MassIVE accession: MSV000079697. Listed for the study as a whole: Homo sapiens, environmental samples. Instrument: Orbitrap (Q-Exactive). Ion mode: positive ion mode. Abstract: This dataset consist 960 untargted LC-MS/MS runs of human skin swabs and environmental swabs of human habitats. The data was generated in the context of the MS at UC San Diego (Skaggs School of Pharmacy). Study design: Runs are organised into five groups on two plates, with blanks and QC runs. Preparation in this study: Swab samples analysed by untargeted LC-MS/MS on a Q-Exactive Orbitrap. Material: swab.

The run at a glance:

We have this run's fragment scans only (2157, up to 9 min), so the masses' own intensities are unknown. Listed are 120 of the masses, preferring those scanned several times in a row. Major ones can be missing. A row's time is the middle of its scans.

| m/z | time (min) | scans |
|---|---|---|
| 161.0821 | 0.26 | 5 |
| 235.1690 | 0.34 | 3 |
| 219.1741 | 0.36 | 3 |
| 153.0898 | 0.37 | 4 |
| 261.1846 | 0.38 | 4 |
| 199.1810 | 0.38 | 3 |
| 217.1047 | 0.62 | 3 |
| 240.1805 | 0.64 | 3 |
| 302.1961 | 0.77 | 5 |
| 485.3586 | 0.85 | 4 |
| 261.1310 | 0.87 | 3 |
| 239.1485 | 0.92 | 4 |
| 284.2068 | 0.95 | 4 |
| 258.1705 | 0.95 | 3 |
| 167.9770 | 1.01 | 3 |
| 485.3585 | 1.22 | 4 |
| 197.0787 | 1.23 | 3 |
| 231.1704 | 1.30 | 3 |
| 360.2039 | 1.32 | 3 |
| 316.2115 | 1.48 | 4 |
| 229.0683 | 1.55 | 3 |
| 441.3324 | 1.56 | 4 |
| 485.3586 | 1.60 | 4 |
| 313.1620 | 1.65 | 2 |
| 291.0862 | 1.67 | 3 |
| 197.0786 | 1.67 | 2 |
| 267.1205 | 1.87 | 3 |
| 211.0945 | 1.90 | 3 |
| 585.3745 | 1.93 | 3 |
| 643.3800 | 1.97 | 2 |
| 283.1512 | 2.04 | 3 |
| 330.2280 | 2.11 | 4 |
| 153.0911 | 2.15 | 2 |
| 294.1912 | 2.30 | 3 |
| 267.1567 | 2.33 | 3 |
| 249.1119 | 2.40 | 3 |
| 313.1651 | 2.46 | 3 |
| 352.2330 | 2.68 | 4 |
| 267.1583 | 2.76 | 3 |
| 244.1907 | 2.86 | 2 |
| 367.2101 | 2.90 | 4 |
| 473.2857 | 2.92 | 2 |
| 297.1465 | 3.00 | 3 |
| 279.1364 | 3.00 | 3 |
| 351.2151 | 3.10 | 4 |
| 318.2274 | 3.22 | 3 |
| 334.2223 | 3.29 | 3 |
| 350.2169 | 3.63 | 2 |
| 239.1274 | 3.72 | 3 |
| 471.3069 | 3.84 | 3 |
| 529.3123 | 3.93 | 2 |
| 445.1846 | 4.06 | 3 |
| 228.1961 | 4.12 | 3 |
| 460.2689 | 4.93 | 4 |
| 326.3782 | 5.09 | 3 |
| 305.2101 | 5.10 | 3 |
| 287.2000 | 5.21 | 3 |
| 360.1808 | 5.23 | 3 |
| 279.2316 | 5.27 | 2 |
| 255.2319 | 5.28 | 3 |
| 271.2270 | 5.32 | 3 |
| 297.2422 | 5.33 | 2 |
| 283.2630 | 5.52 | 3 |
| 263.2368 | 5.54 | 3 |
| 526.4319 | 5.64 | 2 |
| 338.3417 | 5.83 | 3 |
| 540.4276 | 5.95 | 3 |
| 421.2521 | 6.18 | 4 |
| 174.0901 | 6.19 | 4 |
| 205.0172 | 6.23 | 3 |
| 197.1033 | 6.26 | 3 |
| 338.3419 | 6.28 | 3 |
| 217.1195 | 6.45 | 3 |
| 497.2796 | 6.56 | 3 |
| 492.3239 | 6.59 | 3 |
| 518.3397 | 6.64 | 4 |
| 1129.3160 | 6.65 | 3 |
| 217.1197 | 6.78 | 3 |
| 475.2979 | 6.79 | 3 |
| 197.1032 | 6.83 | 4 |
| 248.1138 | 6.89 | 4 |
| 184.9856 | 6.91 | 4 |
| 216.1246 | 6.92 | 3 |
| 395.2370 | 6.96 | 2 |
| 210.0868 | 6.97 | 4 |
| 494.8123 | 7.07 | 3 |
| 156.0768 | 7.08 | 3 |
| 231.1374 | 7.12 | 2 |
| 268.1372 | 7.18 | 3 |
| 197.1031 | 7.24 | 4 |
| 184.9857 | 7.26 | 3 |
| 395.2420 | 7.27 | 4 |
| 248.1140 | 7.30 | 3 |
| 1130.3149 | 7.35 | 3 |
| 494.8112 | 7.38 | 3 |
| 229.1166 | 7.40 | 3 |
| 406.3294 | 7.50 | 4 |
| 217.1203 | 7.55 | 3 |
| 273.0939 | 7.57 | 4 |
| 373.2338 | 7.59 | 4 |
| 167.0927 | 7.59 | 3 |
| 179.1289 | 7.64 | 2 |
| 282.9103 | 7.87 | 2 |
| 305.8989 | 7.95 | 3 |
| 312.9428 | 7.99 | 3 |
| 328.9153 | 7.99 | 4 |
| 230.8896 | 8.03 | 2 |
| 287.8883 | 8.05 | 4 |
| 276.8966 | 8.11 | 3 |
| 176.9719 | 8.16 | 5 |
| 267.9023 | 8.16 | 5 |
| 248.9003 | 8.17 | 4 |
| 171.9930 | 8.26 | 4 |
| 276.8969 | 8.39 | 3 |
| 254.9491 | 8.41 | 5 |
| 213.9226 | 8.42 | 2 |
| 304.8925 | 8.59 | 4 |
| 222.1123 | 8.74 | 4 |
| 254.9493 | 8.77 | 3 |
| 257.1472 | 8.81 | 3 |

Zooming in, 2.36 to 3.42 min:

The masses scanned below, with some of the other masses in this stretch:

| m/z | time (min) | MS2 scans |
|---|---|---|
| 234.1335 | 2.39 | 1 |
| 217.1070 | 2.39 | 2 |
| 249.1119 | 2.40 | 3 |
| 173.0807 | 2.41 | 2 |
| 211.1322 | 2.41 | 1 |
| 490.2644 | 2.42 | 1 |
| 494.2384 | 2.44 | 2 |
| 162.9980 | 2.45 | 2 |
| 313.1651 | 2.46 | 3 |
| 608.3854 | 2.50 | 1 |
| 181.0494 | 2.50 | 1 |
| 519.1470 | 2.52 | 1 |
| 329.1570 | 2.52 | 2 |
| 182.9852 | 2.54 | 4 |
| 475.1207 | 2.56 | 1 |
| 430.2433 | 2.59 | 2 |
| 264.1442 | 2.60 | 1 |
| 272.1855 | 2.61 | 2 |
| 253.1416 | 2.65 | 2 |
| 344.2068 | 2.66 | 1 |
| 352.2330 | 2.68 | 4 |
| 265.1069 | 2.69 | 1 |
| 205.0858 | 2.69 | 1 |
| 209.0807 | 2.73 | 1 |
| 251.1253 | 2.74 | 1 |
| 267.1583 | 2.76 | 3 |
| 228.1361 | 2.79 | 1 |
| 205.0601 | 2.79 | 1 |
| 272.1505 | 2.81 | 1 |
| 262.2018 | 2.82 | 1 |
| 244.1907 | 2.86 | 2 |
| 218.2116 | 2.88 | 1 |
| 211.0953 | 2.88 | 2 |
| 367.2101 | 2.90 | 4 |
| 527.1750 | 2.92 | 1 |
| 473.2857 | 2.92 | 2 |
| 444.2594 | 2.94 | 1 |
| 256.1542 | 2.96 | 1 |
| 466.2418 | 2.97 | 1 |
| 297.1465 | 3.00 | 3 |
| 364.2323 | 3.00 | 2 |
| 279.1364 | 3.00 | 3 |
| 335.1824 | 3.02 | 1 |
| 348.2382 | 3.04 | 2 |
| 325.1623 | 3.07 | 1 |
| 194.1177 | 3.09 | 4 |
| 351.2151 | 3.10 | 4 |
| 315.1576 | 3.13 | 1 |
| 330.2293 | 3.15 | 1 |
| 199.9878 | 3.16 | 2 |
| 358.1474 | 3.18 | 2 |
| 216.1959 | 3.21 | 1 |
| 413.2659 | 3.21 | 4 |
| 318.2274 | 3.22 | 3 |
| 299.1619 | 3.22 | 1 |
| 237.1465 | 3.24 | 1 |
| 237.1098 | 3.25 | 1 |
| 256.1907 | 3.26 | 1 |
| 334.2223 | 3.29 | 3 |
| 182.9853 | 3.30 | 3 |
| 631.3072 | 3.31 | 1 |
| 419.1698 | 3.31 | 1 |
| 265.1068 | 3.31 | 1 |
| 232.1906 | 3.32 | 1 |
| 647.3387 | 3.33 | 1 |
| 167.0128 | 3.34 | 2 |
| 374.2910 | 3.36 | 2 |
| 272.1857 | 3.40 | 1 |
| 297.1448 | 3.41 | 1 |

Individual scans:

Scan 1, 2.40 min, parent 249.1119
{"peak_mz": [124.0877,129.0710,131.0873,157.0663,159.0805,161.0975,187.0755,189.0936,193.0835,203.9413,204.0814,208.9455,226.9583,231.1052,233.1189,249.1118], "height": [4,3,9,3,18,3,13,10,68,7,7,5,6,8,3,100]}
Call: Best ion formula, uncertain: C14H17O4+. A better scan would help confirm this.

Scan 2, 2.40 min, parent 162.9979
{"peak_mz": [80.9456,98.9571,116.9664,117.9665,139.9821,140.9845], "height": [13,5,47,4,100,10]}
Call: Reads as inorganic or metal-containing ion. (p = 0.80)

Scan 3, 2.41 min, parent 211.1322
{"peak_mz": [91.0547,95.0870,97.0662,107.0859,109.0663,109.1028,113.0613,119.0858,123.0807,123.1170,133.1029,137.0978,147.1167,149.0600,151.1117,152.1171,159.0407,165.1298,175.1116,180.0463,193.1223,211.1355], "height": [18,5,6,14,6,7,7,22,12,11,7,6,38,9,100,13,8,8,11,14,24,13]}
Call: Ion C12H19O3+, likely [M+H]+ of C12H18O3; structure open. (p = 0.90).
Annotated peaks: 211.1355: C12H19O3+ (precursor); 193.1223: C12H17O2+ loss of H2O; 175.1116: C12H15O+ loss of 2 H2O; 151.1117: C10H15O+ loss of C2H4O2; 149.0600: C9H9O2+; 147.1167: C11H15+ loss of CH2O2 + H2O; 123.1170: C9H15+ loss of C3H4O3; 123.0807: C8H11O+ loss of C4H8O2; 119.0858: C9H11+ loss of C3H8O3; 107.0859: C8H11+; 91.0547: C7H7+

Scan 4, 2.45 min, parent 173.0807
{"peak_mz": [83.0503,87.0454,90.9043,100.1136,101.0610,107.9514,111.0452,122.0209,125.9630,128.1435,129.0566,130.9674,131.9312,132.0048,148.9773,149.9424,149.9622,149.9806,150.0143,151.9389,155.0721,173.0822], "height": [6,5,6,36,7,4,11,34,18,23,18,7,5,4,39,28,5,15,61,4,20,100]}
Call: The ion is C8H13O4+. A better scan would help confirm this. Much of the strong signal is not assigned to this ion.

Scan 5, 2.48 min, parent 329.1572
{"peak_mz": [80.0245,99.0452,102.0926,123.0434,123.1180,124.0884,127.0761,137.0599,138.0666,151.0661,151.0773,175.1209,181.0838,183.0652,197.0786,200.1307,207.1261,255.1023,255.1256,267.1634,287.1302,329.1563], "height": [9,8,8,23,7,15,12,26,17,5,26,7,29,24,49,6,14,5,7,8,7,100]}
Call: Ion C14H26NaO7+, likely [M+Na]+ of C14H26O7; structure open. A better scan would help confirm this. (p = 0.77).
Annotated peaks: 329.1563: C14H26NaO7+ (precursor); 197.0786: C8H14NaO4+; 181.0838: C8H14NaO3+; 137.0599: C8H9O2+; 127.0761: C7H11O2+; 123.1180: C9H15+; 123.0434: C7H7O2+; 99.0452: C5H7O2+

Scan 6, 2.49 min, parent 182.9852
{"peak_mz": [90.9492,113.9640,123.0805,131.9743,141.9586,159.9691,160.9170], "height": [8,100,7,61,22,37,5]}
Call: Probably not a sample metabolite as such: iron adduct ion, FeC5H7N2O2+. A better scan would help confirm this. (p = 0.92)

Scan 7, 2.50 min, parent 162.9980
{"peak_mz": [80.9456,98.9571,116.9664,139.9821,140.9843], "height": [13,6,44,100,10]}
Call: Reads as inorganic or metal-containing ion. (p = 0.80)

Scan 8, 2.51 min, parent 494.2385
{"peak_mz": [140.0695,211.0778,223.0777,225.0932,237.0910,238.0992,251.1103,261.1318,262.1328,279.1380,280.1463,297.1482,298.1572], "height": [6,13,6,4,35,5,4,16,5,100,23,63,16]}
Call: Ion C25H36NO9+, likely [M+NH4]+ of C25H32O9; structure open.

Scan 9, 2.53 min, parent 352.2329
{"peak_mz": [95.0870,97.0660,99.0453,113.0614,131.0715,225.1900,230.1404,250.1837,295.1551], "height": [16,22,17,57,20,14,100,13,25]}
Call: The ion is C16H34NO7+. A better scan would help confirm this.

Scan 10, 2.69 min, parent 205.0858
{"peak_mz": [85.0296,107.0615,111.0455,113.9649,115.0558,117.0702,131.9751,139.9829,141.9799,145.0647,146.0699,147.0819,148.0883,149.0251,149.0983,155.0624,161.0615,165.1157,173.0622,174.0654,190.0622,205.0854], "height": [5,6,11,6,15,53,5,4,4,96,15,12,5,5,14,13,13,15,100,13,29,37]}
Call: The ion is C12H13O3+. Possibly formed in the source.

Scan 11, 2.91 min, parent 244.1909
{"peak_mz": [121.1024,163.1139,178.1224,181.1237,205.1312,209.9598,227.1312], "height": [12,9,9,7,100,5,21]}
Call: Best ion formula, uncertain: C13H26NO3+. A better scan would help confirm this. Much of the strong signal is not assigned to this ion.

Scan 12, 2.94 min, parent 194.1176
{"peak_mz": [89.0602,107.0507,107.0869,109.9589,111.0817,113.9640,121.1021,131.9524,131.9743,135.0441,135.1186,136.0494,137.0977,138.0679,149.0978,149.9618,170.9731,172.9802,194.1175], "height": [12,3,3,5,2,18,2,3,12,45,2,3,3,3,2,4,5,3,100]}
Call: The ion is C11H16NO2+. A better scan would help confirm this. (p = 0.97).
Annotated peaks: 194.1175: C11H16NO2+ (precursor); 135.0441: C8H7O2+ loss of C3H9N; 121.1021: C9H13+ loss of C2H3NO2; 111.0817: C7H11O+ loss of C4H5NO

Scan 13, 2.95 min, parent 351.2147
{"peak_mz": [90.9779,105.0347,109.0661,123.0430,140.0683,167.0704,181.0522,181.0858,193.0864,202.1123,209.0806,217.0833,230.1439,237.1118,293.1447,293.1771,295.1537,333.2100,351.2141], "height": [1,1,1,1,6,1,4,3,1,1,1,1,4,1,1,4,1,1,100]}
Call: The ion is C18H32NaO5+. A better scan would help confirm this.

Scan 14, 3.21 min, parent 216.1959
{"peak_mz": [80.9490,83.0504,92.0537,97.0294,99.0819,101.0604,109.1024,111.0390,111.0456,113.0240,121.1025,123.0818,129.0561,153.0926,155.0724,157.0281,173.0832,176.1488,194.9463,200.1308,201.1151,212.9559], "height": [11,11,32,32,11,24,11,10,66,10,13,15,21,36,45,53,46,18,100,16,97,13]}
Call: Best ion formula, uncertain: C12H26NO2+. A better scan would help confirm this. Much of the strong signal is not assigned to this ion.

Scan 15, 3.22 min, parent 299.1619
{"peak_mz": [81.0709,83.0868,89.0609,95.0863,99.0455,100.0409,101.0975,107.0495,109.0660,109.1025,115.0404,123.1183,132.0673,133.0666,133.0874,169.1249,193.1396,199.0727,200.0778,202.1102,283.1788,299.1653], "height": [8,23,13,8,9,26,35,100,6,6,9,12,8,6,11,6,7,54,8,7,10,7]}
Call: Likely Bis(2-butoxyethyl) hydrogen phosphate, CCCCOCCOP(=O)(O)OCCOCCCC (C12H27O6P, [M+H]+). (p = 0.73). Class: Organic phosphoric acids and derivatives. A better scan would help confirm this.
Ranked candidates for C12H27O6P [M+H]+: Bis(2-butoxyethyl) hydrogen phosphate, CCCCOCCOP(=O)(O)OCCOCCCC 73%; none of these 27%
Annotated peaks: 299.1653: C12H28O6P+ (precursor); 199.0727: C6H16O5P+; 109.0660: C7H9O+; 107.0495: C7H7O+; 95.0863: C7H11+; 81.0709: C6H9+

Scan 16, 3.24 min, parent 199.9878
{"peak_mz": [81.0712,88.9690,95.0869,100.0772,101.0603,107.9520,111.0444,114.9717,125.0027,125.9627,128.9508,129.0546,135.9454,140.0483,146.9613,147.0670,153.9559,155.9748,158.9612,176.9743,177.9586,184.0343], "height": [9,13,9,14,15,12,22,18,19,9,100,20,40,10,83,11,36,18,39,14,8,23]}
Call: Reads as inorganic or metal-containing ion. (p = 0.80)

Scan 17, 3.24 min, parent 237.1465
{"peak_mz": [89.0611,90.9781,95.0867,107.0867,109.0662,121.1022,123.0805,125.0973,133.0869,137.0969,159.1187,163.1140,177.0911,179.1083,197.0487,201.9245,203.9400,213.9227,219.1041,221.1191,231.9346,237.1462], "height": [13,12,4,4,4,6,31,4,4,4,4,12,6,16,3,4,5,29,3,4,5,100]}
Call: Best ion formula, uncertain: C12H22NaO3+. A better scan would help confirm this.

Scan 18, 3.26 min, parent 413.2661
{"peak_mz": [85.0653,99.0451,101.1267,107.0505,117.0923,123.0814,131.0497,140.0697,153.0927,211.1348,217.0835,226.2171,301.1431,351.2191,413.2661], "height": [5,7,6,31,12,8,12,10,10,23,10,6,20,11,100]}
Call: The ion is C24H38NaO4+. A better scan would help confirm this.

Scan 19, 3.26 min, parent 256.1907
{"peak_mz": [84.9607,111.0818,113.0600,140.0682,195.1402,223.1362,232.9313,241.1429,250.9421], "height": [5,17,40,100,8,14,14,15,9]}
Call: Best ion formula, uncertain: C14H26NO3+. Much of the strong signal is not assigned to this ion.

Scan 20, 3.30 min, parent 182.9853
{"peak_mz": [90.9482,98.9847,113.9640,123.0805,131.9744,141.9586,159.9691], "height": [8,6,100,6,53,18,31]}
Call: Reads as inorganic or metal-containing ion. (p = 0.80)

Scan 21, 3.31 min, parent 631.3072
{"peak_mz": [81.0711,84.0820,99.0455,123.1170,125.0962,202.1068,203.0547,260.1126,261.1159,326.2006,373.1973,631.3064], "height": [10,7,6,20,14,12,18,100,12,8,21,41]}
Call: Low-mass fragments fit 125.0962 C8H13O+, 123.1170 C9H15+.

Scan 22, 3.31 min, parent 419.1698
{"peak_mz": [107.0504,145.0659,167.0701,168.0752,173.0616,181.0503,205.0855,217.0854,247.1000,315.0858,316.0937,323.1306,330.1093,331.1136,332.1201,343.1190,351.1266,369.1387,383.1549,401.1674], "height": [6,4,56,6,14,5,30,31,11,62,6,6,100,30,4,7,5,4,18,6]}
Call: The ion is C22H27O8+.

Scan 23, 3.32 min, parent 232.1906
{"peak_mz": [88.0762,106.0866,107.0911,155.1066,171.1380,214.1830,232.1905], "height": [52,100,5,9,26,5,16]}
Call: [M+H]+ of C12H25NO3; best candidate, uncertain: N,N-bis(2-hydroxyethyl)octanamide, CCCCCCCC(=O)N(CCO)CCO. (p = 0.60). Class: Fatty Acyls.
Ranked candidates for C12H25NO3 [M+H]+: N,N-bis(2-hydroxyethyl)octanamide, CCCCCCCC(=O)N(CCO)CCO 60%; none of these 40%
Annotated peaks: 232.1905: C12H26NO3+ (precursor); 171.1380: C10H19O2+ loss of C2H7NO; 155.1066: C9H15O2+; 106.0866: C4H12NO2+; 88.0762: C4H10NO+

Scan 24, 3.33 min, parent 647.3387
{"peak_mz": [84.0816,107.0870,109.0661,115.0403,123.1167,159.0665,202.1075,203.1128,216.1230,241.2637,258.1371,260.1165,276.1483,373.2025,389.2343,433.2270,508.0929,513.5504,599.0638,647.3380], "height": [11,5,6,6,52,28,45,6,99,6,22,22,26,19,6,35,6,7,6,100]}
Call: Low-mass fragments fit 159.0665 C8H7N4+, 123.1167 C9H15+.

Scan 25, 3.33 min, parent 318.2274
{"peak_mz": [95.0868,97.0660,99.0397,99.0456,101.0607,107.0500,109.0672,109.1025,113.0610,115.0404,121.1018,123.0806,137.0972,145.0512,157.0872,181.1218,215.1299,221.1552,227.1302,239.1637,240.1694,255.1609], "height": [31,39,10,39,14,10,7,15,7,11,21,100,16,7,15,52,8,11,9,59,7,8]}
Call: Best ion formula, uncertain: C16H32NO5+.

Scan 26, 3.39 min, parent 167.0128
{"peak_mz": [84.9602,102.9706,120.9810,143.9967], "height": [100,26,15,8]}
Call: Reads as inorganic or metal-containing ion. (p = 0.80)

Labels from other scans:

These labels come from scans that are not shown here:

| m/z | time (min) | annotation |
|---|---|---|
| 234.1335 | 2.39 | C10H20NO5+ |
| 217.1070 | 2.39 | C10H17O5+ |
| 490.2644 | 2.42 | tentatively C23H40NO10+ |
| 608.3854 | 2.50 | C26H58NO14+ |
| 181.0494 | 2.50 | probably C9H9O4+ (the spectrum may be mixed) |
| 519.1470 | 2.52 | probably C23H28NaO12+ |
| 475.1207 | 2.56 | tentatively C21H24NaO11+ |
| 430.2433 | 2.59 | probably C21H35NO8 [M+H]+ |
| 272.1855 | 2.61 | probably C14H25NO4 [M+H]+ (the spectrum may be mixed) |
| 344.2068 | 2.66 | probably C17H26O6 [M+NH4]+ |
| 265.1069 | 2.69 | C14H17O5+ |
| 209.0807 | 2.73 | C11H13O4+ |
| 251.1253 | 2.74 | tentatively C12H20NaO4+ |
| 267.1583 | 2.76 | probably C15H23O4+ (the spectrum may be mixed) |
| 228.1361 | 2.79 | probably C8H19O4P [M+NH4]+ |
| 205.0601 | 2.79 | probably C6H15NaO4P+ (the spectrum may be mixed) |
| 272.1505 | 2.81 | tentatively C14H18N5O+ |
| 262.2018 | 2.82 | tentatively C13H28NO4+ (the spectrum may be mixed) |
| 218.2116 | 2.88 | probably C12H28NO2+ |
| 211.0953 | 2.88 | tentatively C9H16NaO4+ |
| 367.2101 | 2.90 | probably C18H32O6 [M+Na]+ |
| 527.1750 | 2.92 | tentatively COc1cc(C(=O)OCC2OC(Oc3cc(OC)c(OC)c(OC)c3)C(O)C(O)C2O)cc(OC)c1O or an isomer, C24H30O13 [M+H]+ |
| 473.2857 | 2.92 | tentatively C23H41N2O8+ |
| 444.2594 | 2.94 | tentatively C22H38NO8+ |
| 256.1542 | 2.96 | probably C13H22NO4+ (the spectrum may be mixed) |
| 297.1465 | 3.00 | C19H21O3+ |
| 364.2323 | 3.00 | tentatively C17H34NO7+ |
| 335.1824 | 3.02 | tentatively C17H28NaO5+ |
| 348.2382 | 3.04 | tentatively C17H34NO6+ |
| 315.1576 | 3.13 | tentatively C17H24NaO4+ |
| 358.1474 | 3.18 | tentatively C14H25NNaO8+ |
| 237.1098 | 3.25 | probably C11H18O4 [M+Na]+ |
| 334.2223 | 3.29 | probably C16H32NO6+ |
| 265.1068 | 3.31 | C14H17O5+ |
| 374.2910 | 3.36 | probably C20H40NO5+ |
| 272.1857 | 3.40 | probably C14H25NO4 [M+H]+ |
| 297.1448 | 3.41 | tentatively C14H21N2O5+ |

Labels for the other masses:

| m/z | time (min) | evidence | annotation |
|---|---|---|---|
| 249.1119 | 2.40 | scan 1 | tentatively C14H17O4+ |
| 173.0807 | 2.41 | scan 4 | probably C8H13O4+ (the spectrum may be mixed) |
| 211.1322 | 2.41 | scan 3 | probably C12H18O3 [M+H]+ |
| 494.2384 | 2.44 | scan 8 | probably C25H32O9 [M+NH4]+ |
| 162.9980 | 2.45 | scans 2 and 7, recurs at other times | probably an inorganic or metal-containing ion (perhaps background, or a peak's tail) |
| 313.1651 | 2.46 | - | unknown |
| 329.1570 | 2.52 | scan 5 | probably C14H26O7 [M+Na]+ |
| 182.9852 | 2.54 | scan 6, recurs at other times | probably an iron adduct ion (perhaps background, or a peak's tail) |
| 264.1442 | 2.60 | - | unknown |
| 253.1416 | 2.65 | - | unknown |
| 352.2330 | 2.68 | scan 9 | probably C16H34NO7+ |
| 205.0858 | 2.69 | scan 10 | probably C12H13O3+ |
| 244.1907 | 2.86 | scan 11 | tentatively C13H26NO3+ (the spectrum may be mixed) |
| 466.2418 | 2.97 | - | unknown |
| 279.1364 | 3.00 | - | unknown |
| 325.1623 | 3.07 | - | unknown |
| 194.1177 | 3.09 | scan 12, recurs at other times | probably C11H16NO2+ (perhaps background, or a peak's tail) |
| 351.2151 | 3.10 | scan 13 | probably C18H32NaO5+ |
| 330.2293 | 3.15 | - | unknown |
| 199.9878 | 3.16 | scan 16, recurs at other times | probably an inorganic or metal-containing ion (perhaps background, or a peak's tail) |
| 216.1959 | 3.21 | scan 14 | tentatively C12H26NO2+ (the spectrum may be mixed) |
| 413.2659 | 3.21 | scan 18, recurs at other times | probably C24H38NaO4+ (perhaps background, or a peak's tail) |
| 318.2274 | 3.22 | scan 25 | tentatively C16H32NO5+ |
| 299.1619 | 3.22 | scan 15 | likely Bis(2-butoxyethyl) hydrogen phosphate, C12H27O6P [M+H]+, usually a lab contaminant |
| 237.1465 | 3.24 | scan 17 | tentatively C12H22NaO3+ |
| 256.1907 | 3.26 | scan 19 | tentatively C14H26NO3+ (the spectrum may be mixed) |
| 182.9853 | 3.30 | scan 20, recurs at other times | probably an inorganic or metal-containing ion (perhaps background, or a peak's tail) |
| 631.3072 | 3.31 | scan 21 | unknown |
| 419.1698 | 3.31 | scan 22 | probably C22H27O8+ |
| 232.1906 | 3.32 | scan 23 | tentatively N,N-bis(2-hydroxyethyl)octanamide, C12H25NO3 [M+H]+, usually a lab contaminant |
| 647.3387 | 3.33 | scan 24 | unknown |
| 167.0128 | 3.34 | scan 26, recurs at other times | probably an inorganic or metal-containing ion (perhaps background, or a peak's tail) |